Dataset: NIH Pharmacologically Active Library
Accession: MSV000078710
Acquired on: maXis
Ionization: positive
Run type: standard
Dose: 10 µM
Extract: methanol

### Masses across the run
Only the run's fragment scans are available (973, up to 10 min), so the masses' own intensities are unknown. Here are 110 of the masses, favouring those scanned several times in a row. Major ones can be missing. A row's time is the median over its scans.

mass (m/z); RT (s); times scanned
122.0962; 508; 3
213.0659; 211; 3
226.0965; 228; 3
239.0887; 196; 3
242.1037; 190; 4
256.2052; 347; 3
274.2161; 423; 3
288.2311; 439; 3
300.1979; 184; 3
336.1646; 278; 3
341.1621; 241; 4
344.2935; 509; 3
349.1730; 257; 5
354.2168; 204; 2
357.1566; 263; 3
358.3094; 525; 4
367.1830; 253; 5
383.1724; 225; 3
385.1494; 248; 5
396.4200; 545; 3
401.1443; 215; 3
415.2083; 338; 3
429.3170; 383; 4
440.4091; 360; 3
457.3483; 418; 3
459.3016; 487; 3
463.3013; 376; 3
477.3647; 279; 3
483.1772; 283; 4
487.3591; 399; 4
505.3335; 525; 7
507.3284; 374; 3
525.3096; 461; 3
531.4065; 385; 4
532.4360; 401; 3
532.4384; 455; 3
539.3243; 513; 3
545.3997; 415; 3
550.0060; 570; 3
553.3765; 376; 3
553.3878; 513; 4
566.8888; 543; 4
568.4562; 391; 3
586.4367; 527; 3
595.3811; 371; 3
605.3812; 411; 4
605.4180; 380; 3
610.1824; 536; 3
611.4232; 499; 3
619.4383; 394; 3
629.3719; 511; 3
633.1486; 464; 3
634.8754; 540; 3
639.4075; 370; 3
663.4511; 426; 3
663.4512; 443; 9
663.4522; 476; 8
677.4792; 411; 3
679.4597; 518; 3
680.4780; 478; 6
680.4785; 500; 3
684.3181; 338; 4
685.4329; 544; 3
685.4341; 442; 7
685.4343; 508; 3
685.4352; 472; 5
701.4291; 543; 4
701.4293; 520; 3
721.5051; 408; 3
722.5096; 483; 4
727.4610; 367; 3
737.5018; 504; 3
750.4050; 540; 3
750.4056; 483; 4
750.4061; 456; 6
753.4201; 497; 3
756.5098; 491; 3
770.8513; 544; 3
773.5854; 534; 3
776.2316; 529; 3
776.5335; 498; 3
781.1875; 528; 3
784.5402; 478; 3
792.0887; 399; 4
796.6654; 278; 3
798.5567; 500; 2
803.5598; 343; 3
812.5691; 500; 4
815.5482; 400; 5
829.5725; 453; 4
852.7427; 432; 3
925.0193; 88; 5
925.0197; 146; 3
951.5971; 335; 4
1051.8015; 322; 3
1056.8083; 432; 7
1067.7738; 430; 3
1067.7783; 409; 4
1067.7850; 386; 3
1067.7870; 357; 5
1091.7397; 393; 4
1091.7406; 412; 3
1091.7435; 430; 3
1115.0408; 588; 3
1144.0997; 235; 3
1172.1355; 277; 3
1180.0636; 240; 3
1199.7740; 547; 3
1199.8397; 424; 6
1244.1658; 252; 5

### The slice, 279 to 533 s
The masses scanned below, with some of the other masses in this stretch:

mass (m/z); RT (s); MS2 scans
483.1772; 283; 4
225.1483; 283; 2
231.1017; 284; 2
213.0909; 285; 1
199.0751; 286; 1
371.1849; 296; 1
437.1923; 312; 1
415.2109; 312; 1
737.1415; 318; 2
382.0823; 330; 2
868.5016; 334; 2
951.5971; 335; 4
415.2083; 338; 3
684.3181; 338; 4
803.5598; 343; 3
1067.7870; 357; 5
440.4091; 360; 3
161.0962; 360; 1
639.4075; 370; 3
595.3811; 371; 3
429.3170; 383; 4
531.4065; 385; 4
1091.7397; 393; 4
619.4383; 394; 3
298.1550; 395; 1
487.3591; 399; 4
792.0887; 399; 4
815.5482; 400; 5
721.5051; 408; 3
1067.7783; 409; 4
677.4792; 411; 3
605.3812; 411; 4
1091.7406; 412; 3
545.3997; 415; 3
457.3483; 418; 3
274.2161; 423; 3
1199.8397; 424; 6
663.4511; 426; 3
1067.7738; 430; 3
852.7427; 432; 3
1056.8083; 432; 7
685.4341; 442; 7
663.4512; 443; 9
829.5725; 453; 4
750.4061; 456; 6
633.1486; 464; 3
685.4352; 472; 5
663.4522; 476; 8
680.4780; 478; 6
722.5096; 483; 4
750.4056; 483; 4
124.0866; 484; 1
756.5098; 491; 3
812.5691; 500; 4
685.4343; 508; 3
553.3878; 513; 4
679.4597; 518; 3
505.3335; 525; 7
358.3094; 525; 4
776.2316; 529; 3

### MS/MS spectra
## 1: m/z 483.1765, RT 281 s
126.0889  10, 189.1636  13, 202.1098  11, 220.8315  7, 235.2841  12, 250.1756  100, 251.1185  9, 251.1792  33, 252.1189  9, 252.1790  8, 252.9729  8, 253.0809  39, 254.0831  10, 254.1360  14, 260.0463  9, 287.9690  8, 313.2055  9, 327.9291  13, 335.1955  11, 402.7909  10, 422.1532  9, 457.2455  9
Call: Best ion formula, uncertain: C28H28NaO6+. This ion alone may not settle the call.

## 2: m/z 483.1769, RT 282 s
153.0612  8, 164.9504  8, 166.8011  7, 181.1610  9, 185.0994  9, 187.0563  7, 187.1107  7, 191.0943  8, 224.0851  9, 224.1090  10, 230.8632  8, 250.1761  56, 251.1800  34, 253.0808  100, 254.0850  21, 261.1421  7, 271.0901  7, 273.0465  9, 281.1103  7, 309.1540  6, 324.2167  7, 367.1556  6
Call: Best ion formula, uncertain: C28H28NaO6+. This ion alone may not settle the call. (p = 0.68).
Annotated peaks: m/z 367.1556 C22H23O5+; m/z 271.0901 C14H16NaO4+; m/z 253.0808 C14H14NaO3+; m/z 251.1800 C19H23+; m/z 187.0563 C6H12NaO5+

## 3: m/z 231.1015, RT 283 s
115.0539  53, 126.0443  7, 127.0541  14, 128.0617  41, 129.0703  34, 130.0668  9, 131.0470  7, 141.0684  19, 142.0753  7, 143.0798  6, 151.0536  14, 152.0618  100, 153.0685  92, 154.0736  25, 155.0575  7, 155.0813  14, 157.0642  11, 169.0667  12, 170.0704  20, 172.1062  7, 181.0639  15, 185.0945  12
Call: Ion C14H15O3+, likely [M+H]+ of C14H14O3; structure open. (p = 0.95).
Possible structures for C14H14O3 [M+H]+ (probability): Kawain, COC1=CC(=O)OC(C=Cc2ccccc2)C1, p=0.11; none of these, p=0.89
Annotated peaks: m/z 185.0945 C13H13O+ (loss of CH2O2); m/z 181.0639 C13H9O+; m/z 157.0642 C11H9O+ (loss of C3H6O2); m/z 153.0685 C12H9+ (loss of C2H6O3); m/z 151.0536 C12H7+; m/z 141.0684 C11H9+ (loss of C3H6O3); m/z 131.0470 C9H7O+; m/z 129.0703 C10H9+; m/z 127.0541 C10H7+; m/z 115.0539 C9H7+

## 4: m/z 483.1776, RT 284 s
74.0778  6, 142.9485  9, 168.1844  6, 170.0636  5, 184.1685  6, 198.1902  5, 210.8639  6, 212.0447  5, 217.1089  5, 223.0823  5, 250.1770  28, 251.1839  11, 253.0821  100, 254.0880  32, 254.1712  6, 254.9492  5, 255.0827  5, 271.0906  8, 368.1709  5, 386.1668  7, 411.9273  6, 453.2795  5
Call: Comes out with scan 3, and together they fit one molecule, C14H14O3, as [M+H]+ there and [2M+Na]+ here. The ion is then C28H28NaO6+.
Annotated peaks: m/z 271.0906 C14H16NaO4+; m/z 253.0821 C14H14NaO3+; m/z 217.1089 C10H17O5+

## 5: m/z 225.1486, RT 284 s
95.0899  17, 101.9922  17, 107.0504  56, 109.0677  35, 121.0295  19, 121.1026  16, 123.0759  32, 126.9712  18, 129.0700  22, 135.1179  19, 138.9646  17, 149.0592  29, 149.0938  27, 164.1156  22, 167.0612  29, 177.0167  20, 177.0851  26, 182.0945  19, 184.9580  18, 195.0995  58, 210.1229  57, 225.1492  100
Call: Best ion formula, uncertain: C13H21O3+.

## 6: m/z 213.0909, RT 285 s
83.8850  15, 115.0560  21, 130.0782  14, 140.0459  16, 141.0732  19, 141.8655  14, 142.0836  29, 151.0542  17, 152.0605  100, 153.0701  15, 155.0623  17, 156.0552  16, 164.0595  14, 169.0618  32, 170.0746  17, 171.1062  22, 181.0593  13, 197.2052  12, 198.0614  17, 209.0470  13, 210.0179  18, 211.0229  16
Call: Appears at about the same time as scan 3, and the two masses fit one molecule, C14H14O3, as [M+H]+ there and [M+H-H2O]+ here. The ion is then C14H13O2+.

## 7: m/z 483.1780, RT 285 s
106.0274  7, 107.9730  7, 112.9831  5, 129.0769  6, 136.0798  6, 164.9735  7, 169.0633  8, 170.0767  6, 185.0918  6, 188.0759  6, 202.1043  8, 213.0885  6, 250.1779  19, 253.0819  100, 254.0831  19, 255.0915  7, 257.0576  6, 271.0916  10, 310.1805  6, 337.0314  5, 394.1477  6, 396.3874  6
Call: Elutes with scan 3, and together they fit one molecule, C14H14O3, as [M+H]+ there and [2M+Na]+ here. That would make the ion C28H28NaO6+.
Annotated peaks: m/z 271.0916 C14H16NaO4+; m/z 253.0819 C14H14NaO3+; m/z 185.0918 C11H14NaO+; m/z 112.9831 C2H2NaO4+

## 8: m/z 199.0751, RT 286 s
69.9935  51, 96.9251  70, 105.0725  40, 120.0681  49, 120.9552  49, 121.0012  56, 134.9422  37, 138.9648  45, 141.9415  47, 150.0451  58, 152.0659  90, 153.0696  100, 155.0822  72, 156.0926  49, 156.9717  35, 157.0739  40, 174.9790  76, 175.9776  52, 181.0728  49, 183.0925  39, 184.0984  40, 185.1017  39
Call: Best ion formula, uncertain: C13H11O2+. Much of the strong signal is not assigned to this ion.

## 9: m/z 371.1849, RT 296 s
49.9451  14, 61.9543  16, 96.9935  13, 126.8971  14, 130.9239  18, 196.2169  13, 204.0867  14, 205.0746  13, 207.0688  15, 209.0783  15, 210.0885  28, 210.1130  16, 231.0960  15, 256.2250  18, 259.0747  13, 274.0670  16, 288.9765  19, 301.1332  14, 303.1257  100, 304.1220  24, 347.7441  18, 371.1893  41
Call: Best ion formula, uncertain: C23H23N4O+. This scan alone may not settle the call.

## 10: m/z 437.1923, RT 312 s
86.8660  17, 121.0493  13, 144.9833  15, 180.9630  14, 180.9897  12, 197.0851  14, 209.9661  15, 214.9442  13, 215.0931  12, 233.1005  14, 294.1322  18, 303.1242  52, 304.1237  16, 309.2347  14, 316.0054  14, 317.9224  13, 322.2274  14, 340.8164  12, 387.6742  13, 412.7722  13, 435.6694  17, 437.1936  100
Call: Best ion formula, uncertain: C24H30NaO6+. This ion alone may not settle the call.

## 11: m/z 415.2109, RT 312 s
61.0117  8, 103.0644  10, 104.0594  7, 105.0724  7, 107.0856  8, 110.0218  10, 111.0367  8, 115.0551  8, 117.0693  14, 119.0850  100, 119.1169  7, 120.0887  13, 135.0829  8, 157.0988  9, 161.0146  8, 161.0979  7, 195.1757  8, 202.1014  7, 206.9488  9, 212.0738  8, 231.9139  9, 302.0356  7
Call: Composition C24H31O6+; not identified further. (p = 0.95).
Annotated peaks: m/z 195.1757 C13H23O+; m/z 157.0988 C12H13+; m/z 119.0850 C9H11+; m/z 117.0693 C9H9+; m/z 115.0551 C9H7+; m/z 107.0856 C8H11+

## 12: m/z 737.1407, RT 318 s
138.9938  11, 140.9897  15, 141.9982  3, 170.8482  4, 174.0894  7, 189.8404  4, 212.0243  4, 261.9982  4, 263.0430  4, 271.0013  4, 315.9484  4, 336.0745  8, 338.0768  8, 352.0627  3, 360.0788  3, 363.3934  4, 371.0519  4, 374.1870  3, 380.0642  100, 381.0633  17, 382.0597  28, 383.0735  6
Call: Best ion formula, uncertain: C38H32Cl2N2NaO8+. (p = 0.59).
Annotated peaks: m/z 140.9897 C2H2N2NaO4+; m/z 138.9938 C7H4ClO+

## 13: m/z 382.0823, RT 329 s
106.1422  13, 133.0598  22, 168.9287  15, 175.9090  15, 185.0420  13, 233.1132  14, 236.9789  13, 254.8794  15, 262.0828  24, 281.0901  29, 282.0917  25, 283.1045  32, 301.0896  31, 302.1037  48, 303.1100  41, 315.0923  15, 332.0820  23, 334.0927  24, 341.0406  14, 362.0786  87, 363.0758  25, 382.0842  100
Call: [M+H]+ of C17H14F3N3O2S, probably celecoxib, Cc1ccc(-c2cc(C(F)(F)F)nn2-c2ccc(S(N)(=O)=O)cc2)cc1. (p = 0.79).
Possible structures for C17H14F3N3O2S [M+H]+ (probability): celecoxib, Cc1ccc(-c2cc(C(F)(F)F)nn2-c2ccc(S(N)(=O)=O)cc2)cc1, p=0.79; none of these, p=0.21
Annotated peaks: m/z 382.0842 precursor; m/z 362.0786 C17H14F2N3O2S+ (loss of HF); m/z 332.0820 C16H15FN3O2S+ (loss of CF2); m/z 315.0923 C17H13F2N2O2+ (loss of H2FNS); m/z 303.1100 C17H14F3N2+ (*c1ccc(-n2nc(C(F)(F)F)cc2-c2ccc(C)cc2)cc1); m/z 282.0917 C17H13FNO2+ (loss of H2F2N2S); m/z 233.1132 C15H15F2+

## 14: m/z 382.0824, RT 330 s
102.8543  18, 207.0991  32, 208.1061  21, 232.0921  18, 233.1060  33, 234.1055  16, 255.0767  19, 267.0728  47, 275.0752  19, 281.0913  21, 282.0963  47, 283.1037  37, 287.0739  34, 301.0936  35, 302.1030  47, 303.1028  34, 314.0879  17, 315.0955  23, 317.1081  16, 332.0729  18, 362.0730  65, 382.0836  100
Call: [M+H]+ of C17H14F3N3O2S, probably celecoxib, Cc1ccc(-c2cc(C(F)(F)F)nn2-c2ccc(S(N)(=O)=O)cc2)cc1. (p = 0.79). Class: Azoles.
Possible structures for C17H14F3N3O2S [M+H]+ (probability): celecoxib, Cc1ccc(-c2cc(C(F)(F)F)nn2-c2ccc(S(N)(=O)=O)cc2)cc1, p=0.79; Cc1cccc(-c2cc(C(F)(F)F)nn2-c2ccc(S(N)(=O)=O)cc2)c1, p=0.04; none of these, p=0.17
Annotated peaks: m/z 382.0836 precursor; m/z 362.0730 C17H14F2N3O2S+ (loss of HF); m/z 317.1081 C17H15F2N2O2+ (loss of FNS); m/z 315.0955 C17H13F2N2O2+ (loss of H2FNS); m/z 314.0879 C17H11F3N3+; m/z 301.0936 C17H12F3N2+ (*c1ccc(-n2nc(C(F)(F)F)cc2-c2ccc(C)cc2)cc1); m/z 255.0767 C12H13F2N2S+

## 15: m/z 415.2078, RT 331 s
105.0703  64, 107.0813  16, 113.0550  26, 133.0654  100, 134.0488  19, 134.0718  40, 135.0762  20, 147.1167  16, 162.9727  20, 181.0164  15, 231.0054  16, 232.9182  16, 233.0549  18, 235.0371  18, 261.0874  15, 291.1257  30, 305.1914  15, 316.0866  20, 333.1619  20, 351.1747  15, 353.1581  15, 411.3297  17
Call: Best ion formula, uncertain: C22H32NaO6+. This scan alone may not settle the call. Much of the strong signal is not assigned to this ion.

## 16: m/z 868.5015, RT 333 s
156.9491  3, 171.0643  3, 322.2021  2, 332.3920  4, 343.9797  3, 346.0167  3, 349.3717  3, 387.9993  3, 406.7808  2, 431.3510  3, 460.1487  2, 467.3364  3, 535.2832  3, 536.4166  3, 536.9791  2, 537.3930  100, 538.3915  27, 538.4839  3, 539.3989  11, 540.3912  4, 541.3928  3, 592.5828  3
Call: Best ion formula, uncertain: C45H74NO15+. This scan alone may not settle the call. (p = 0.75).
Annotated peaks: m/z 540.3912 C30H54NO7+

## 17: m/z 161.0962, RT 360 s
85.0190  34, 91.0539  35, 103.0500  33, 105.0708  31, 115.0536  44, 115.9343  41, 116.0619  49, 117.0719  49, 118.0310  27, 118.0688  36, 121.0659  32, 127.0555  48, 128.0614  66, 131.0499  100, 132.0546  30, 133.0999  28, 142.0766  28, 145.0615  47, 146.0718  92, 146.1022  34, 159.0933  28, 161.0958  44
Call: Composition C11H13O+; not identified further. (p = 0.93).
Annotated peaks: m/z 133.0999 C10H13+ (loss of CO); m/z 131.0499 C9H7O+ (loss of C2H6); m/z 127.0555 C10H7+; m/z 121.0659 C8H9O+ (loss of C3H4); m/z 115.0536 C9H7+ (loss of C2H6O); m/z 105.0708 C8H9+ (loss of C3H4O); m/z 91.0539 C7H7+ (loss of C4H6O)

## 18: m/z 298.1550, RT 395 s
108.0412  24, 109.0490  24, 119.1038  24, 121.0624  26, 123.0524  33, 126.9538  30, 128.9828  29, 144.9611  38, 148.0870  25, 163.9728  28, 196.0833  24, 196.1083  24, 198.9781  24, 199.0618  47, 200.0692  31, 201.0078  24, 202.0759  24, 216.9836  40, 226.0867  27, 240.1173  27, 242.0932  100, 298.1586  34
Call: Best ion formula, uncertain: C17H20N3O2+. (p = 0.57).
Annotated peaks: m/z 242.0932 C13H12N3O2+ (loss of C4H8); m/z 226.0867 C14H12NO2+ (loss of C3H8N2); m/z 200.0692 C12H10NO2+ (loss of C5H10N2); m/z 196.1083 C9H14N3O2+; m/z 148.0870 C8H10N3+

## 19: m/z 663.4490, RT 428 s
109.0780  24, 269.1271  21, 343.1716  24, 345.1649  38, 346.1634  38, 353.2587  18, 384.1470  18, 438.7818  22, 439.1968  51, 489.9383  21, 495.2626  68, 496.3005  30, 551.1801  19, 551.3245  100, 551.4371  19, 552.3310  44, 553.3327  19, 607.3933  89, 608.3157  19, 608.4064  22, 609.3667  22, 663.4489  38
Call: Tentatively Tris(2,4-di-tert-butylphenyl)phosphate, CC(C)(C)c1ccc(OP(=O)(Oc2ccc(C(C)(C)C)cc2C(C)(C)C)Oc2ccc(C(C)(C)C)cc2C(C)(C)C)c(C(C)(C)C)c1 or a related isomer (C42H63O4P, [M+H]+). (p = 0.58).
Possible structures for C42H63O4P [M+H]+ (probability): Tris(2,4-di-tert-butylphenyl)phosphate, CC(C)(C)c1ccc(OP(=O)(Oc2ccc(C(C)(C)C)cc2C(C)(C)C)Oc2ccc(C(C)(C)C)cc2C(C)(C)C)c(C(C)(C)C)c1, p=0.43; tris(2,6-ditert-butylphenyl) phosphate, CC(C)(C)c1cccc(C(C)(C)C)c1OP(=O)(Oc1c(C(C)(C)C)cccc1C(C)(C)C)Oc1c(C(C)(C)C)cccc1C(C)(C)C, p=0.07; none of these, p=0.50
Annotated peaks: m/z 663.4489 precursor; m/z 607.3933 C38H56O4P+ (loss of C4H8); m/z 551.3245 C34H48O4P+; m/z 495.2626 C30H40O4P+; m/z 439.1968 C26H32O4P+; m/z 345.1649 C27H21+; m/z 269.1271 C14H22O3P+

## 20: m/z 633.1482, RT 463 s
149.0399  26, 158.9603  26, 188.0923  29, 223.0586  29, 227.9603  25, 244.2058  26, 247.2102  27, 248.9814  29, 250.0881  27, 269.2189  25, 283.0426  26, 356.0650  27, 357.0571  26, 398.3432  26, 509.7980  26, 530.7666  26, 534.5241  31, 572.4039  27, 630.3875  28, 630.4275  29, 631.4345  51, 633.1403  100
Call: Best ion formula, uncertain: C27H30NaO16+. This ion alone may not settle the call. Much of the strong signal is not assigned to this ion.

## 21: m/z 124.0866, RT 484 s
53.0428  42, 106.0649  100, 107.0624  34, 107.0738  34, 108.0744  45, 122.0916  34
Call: Best ion formula, uncertain: C6H10N3+. This scan alone may not settle the call. Much of the strong signal is not assigned to this ion.

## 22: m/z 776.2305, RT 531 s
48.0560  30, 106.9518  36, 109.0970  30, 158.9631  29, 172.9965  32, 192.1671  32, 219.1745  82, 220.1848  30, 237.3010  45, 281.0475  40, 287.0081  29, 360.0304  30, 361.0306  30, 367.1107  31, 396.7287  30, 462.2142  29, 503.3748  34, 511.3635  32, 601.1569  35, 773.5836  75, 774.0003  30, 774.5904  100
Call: Likely siloxane background ion. This scan alone may not settle the call. (p = 0.81)

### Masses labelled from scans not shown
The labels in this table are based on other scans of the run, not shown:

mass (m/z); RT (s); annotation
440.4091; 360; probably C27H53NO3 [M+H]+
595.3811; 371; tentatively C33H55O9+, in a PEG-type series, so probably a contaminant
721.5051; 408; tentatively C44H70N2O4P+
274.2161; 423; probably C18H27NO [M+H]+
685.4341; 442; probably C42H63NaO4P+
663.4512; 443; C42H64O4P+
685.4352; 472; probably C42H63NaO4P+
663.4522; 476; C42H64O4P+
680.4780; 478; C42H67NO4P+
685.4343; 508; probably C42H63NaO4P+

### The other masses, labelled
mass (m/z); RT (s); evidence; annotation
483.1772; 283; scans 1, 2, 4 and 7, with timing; probably [2M+Na]+ of the molecule that gives 231.1017 (C14H14O3)
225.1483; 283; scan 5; tentatively C13H21O3+
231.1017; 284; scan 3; probably C14H14O3 [M+H]+
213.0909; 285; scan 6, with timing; probably [M+H-H2O]+ of the molecule that gives 231.1017 (C14H14O3)
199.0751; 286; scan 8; tentatively C13H11O2+ (the spectrum may be mixed)
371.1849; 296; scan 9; tentatively C23H23N4O+
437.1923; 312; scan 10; tentatively C24H30NaO6+
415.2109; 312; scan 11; C24H31O6+
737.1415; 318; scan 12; tentatively C38H32Cl2N2NaO8+
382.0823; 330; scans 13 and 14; likely celecoxib, C17H14F3N3O2S [M+H]+
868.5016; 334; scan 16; tentatively C45H74NO15+
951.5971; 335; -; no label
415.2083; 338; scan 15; tentatively C22H32NaO6+ (the spectrum may be mixed)
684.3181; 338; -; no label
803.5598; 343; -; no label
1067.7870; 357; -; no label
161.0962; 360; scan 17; C11H13O+
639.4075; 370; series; likely an ethoxylated polymer, one of a series 44.026 Da apart in neutral mass
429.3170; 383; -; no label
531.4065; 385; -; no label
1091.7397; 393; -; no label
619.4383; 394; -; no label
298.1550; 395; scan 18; tentatively C17H20N3O2+
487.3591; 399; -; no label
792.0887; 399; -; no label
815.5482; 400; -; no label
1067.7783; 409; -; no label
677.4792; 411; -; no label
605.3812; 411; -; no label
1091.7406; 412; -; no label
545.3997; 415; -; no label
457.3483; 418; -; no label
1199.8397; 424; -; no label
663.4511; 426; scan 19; tentatively Tris(2,4-di-tert-butylphenyl)phosphate or an isomer, C42H63O4P [M+H]+, usually a lab contaminant
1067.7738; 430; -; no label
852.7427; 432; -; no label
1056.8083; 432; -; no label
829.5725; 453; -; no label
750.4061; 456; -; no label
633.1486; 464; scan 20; tentatively C27H30NaO16+ (the spectrum may be mixed)
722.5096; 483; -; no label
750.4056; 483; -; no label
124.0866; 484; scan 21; tentatively C6H10N3+ (the spectrum may be mixed)
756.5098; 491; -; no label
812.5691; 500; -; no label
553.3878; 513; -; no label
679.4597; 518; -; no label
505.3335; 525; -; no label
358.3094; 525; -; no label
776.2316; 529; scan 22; probably a siloxane background ion

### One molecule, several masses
- At 284 s, 3 masses probably come from one molecule, C14H14O3: 231.1017 [M+H]+, 213.0909 [M+H-H2O]+ and 483.1772 [2M+Na]+.